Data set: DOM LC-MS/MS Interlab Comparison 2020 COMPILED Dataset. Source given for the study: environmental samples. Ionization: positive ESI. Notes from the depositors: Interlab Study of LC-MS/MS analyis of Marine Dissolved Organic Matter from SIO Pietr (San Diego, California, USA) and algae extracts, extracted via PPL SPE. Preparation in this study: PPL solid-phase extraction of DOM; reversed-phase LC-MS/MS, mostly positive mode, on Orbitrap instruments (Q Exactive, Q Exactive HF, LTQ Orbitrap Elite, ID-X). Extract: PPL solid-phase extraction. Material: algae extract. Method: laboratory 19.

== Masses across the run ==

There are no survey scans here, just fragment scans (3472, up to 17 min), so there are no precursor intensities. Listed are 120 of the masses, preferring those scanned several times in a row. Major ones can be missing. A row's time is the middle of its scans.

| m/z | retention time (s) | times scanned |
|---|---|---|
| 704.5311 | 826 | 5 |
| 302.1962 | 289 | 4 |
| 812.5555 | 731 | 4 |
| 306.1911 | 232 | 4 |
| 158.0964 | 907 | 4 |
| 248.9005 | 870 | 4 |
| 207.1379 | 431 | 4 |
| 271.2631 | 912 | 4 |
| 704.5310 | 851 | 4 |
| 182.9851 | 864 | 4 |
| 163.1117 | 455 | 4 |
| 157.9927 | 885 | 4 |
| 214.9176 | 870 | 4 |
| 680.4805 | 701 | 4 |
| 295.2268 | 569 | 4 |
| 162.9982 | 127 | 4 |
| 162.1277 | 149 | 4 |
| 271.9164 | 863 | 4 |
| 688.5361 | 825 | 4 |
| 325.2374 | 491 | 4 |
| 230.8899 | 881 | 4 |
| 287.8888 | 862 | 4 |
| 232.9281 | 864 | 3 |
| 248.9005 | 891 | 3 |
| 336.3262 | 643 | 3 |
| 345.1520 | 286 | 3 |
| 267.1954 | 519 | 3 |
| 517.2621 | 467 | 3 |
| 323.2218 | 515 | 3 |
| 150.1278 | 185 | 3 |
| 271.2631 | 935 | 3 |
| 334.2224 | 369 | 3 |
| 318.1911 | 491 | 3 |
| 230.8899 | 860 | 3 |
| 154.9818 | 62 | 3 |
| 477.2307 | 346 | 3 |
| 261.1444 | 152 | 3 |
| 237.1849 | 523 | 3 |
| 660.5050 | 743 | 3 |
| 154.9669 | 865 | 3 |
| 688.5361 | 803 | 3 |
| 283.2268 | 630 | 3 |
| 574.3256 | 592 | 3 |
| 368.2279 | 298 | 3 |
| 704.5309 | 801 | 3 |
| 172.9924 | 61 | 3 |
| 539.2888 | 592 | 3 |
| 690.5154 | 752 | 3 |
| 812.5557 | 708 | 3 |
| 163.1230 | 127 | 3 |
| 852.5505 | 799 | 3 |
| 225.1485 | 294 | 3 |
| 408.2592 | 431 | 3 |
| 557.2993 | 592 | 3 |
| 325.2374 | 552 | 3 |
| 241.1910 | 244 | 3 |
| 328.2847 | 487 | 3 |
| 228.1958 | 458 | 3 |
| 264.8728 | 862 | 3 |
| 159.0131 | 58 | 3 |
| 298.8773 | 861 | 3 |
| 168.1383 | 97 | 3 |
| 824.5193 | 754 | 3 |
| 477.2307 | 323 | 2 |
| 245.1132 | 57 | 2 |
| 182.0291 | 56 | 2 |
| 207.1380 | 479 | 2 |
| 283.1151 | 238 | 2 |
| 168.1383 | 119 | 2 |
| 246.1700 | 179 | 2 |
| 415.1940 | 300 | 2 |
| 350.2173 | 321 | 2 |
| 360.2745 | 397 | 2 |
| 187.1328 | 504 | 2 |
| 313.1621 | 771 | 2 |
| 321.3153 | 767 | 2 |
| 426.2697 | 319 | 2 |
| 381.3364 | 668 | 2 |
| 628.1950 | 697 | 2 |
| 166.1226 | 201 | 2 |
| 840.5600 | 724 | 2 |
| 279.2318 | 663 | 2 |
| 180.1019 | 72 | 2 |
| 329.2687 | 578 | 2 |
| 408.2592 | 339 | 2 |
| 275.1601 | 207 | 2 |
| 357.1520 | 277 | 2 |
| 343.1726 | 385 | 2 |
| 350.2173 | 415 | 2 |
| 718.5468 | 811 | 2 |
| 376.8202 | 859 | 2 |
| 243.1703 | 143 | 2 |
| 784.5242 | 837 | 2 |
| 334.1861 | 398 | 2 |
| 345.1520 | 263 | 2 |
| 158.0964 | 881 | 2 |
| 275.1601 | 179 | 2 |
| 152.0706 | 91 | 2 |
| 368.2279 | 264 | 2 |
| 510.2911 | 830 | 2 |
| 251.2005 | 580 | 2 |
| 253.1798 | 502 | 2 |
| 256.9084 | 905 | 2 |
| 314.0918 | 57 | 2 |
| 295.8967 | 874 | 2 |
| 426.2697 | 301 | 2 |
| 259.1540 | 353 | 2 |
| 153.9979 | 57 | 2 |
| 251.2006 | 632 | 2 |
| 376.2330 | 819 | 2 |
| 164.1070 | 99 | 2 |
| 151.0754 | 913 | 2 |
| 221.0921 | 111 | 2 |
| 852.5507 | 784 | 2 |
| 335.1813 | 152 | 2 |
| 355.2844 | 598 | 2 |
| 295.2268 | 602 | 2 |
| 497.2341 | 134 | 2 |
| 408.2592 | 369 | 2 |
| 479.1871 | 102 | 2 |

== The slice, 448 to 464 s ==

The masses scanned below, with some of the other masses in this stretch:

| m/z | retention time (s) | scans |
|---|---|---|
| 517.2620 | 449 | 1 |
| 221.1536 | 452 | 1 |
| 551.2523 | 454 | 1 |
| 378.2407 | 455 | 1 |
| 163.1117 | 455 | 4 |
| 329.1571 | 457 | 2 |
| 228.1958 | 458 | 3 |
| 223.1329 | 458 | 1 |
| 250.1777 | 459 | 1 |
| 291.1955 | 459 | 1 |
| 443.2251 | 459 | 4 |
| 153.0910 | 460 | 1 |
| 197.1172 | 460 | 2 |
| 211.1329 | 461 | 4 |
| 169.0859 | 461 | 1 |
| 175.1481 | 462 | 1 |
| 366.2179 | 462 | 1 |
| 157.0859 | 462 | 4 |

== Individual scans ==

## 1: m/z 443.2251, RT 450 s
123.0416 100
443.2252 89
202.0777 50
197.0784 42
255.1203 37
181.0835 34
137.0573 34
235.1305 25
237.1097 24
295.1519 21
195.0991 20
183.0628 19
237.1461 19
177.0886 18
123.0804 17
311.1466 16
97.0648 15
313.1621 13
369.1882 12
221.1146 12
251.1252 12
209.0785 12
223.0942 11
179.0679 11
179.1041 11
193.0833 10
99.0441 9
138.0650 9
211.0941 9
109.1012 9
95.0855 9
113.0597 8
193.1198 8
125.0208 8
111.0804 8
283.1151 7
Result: Fragments: 255.1203 C11H20NaO5+, 197.0784 C8H14NaO4+, 181.0835 C8H14NaO3+, 123.0416 C5H8NaO2+. Ion C20H36NaO9+, likely [M+Na]+ of C20H36O9; structure open.

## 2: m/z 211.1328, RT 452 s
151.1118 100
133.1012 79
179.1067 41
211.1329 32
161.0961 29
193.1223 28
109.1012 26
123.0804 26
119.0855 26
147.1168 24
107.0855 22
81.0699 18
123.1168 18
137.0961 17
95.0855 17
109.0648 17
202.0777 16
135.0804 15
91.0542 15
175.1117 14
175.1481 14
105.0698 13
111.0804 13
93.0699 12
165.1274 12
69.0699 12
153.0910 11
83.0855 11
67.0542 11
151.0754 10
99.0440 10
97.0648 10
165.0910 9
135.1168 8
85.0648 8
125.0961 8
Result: Composition C12H19O3+; not identified further.

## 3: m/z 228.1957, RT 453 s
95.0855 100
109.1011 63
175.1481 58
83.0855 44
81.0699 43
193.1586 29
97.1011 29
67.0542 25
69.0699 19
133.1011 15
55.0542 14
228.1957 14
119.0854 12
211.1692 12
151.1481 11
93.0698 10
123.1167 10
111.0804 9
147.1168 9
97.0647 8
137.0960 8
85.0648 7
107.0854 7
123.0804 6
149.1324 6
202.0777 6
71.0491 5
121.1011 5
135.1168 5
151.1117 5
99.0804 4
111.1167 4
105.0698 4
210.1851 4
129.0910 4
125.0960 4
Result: Composition C13H26NO2+; not identified further.

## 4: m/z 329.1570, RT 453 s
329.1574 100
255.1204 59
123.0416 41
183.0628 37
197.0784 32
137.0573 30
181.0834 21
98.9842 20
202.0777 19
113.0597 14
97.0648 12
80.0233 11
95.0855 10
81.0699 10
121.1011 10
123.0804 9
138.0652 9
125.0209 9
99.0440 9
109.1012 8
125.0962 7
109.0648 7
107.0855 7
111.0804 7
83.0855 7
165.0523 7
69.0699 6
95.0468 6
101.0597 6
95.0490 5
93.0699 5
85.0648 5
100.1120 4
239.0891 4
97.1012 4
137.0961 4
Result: Ion C14H26NaO7+, likely [M+Na]+ of C14H26O7; structure open.

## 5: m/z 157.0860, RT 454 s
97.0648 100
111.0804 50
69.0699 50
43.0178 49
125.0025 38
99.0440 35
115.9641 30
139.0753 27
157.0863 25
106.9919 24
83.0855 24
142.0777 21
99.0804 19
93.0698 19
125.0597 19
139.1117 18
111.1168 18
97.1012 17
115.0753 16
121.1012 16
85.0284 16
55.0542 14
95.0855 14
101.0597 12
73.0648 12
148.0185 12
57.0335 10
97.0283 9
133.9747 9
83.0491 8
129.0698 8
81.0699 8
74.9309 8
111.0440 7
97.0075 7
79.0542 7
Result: Composition C8H13O3+; not identified further.

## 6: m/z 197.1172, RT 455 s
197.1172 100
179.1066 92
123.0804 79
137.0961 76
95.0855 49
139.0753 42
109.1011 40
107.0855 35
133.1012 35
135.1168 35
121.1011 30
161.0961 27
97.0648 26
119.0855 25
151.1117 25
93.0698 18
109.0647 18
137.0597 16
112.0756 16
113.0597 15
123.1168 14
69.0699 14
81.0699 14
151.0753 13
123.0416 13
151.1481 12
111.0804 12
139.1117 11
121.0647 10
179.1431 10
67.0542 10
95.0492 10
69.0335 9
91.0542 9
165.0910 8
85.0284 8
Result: Composition C11H17O3+; not identified further.

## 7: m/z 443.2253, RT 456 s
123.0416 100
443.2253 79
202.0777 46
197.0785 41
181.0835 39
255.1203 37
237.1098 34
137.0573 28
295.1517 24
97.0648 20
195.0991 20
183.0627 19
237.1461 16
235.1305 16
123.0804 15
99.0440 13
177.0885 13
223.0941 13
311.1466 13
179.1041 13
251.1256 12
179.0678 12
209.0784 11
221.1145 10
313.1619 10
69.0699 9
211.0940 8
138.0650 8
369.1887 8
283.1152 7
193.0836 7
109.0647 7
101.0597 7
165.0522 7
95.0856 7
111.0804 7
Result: Ion C20H36NaO9+, likely [M+Na]+ of C20H36O9; structure open.

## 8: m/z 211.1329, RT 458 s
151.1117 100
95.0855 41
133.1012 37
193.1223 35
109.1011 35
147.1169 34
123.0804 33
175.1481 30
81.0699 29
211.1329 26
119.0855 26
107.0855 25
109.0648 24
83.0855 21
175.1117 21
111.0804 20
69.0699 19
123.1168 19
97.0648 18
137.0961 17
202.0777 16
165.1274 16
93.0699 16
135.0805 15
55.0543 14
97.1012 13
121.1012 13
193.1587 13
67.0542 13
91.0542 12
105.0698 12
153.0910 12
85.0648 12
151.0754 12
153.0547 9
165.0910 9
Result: Assigned product ions: 193.1223 C12H17O2+, 151.1117 C10H15O+, 147.1169 C11H15+, 133.1012 C10H13+, 109.1011 C8H13+, 95.0855 C7H11+. Ion C12H19O3+, likely [M+H]+ of C12H18O3; structure open.

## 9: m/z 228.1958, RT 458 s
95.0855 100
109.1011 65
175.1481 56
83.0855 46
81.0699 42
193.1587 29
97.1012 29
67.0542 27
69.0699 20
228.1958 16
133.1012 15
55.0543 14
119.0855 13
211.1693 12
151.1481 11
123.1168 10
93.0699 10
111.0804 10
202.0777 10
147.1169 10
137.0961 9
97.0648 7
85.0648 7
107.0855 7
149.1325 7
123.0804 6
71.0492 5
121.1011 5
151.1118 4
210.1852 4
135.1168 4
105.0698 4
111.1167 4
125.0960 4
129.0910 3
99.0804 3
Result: Peaks explained: 175.1481 C13H19+, 109.1011 C8H13+, 95.0855 C7H11+. Composition C13H26NO2+; not identified further.

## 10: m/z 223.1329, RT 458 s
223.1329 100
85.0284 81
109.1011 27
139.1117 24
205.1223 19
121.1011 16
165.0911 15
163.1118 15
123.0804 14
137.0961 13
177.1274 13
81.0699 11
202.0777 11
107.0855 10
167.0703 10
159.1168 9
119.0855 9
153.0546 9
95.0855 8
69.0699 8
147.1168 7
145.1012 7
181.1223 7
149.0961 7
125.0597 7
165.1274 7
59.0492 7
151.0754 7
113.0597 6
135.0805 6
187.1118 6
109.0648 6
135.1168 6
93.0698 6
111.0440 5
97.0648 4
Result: Composition C13H19O3+; not identified further.

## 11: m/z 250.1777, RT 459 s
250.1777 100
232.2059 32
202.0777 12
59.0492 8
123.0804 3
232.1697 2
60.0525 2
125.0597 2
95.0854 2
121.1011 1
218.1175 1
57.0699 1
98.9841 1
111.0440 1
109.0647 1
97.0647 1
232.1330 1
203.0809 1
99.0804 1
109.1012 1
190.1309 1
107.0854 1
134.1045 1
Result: Composition C13H25NNaO2+; not identified further. This ion alone may not settle the call.

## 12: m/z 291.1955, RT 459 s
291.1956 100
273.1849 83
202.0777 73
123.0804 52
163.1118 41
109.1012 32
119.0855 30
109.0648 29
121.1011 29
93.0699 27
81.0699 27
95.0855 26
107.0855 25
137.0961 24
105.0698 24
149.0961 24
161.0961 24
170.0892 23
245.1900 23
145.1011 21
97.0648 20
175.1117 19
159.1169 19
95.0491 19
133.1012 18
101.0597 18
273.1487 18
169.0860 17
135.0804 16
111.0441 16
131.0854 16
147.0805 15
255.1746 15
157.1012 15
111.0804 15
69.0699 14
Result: Assigned ions: 273.1849 C18H25O2+, 163.1118 C11H15O+. Composition C18H27O3+; not identified further.

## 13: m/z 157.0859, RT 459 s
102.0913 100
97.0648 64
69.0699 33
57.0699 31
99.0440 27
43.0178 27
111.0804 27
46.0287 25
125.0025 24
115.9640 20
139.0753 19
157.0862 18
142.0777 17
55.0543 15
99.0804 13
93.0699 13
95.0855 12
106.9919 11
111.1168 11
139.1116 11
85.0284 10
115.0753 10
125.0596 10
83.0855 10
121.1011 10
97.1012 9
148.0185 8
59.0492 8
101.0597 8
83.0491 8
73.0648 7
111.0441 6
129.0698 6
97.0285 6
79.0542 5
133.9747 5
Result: Precursor loses H2O to 139.0753, CH2O2 to 111.0804, C2H4O2 to 97.0648, CH2O2 + H2O to 93.0699. Ion C8H13O3+, likely [M+H]+ of C8H12O3; structure open.

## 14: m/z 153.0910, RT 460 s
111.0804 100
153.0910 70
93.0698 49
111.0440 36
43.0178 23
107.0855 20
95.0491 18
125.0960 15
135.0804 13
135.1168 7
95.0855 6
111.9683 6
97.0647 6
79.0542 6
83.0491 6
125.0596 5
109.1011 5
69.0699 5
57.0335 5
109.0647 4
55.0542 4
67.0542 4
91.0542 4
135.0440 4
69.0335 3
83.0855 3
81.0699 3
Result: Assigned ions: 111.0804 C7H11O+, 111.0440 C6H7O2+, 93.0698 C7H9+, 43.0178 C2H3O+. Composition C9H13O2+; not identified further.

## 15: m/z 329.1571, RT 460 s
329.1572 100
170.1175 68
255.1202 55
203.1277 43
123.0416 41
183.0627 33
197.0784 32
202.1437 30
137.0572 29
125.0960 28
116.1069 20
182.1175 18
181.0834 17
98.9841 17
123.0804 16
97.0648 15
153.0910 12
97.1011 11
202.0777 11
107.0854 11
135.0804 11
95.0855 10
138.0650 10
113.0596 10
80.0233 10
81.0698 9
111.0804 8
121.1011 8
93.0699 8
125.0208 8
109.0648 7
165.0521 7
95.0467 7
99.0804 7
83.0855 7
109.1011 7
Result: Ion C14H26NaO7+, likely [M+Na]+ of C14H26O7; structure open. A better scan would help confirm this.

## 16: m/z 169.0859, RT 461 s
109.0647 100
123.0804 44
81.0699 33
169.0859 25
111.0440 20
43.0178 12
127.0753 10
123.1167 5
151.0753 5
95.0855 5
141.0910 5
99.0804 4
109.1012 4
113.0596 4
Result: Composition C9H13O3+; not identified further.

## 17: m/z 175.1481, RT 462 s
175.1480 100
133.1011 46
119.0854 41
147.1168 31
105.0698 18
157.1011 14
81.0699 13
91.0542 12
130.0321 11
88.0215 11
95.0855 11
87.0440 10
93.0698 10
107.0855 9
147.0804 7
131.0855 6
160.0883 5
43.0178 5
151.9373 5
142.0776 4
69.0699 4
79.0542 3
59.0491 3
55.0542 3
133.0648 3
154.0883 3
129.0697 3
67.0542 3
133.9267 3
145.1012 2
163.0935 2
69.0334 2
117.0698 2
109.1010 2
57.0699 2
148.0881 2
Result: Peaks explained: 147.1168 C11H15+, 133.1011 C10H13+, 119.0854 C9H11+, 105.0698 C8H9+, 91.0542 C7H7+, 81.0699 C6H9+. Composition C13H19+; not identified further. Possibly formed in the source.

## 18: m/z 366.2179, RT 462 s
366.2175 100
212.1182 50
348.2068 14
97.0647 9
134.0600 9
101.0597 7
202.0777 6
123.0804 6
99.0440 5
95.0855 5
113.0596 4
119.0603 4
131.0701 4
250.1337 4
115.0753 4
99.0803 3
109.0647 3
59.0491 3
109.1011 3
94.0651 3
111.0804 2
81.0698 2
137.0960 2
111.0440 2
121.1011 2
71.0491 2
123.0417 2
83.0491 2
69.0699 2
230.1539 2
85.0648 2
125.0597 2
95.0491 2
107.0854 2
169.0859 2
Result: Ion C22H28N3O2+, likely [M+H]+ of C22H27N3O2; structure open.

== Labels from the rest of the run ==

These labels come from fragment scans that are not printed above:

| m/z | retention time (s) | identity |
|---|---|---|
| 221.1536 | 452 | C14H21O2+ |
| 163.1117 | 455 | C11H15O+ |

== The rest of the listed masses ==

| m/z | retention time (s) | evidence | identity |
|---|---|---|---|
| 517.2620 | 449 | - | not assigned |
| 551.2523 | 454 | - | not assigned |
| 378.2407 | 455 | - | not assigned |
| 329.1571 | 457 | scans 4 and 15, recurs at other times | probably C14H26O7 [M+Na]+ (perhaps background, or a peak's tail) |
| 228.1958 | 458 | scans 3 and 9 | C13H26NO2+ |
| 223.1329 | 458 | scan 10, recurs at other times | C13H19O3+ (perhaps background, or a peak's tail) |
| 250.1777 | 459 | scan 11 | probably C13H25NNaO2+ |
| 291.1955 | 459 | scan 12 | C18H27O3+ |
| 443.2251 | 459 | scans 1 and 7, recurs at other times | probably C20H36O9 [M+Na]+ (perhaps background, or a peak's tail) |
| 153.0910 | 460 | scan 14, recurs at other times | C9H13O2+ (perhaps background, or a peak's tail) |
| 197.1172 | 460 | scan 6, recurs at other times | C11H17O3+ (perhaps background, or a peak's tail) |
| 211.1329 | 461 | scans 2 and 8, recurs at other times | probably C12H18O3 [M+H]+ (perhaps background, or a peak's tail) |
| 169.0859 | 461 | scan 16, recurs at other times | C9H13O3+ (perhaps background, or a peak's tail) |
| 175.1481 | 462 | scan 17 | C13H19+ |
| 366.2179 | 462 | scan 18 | probably C22H27N3O2 [M+H]+ |
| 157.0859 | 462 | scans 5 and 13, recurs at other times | probably C8H12O3 [M+H]+ (perhaps background, or a peak's tail) |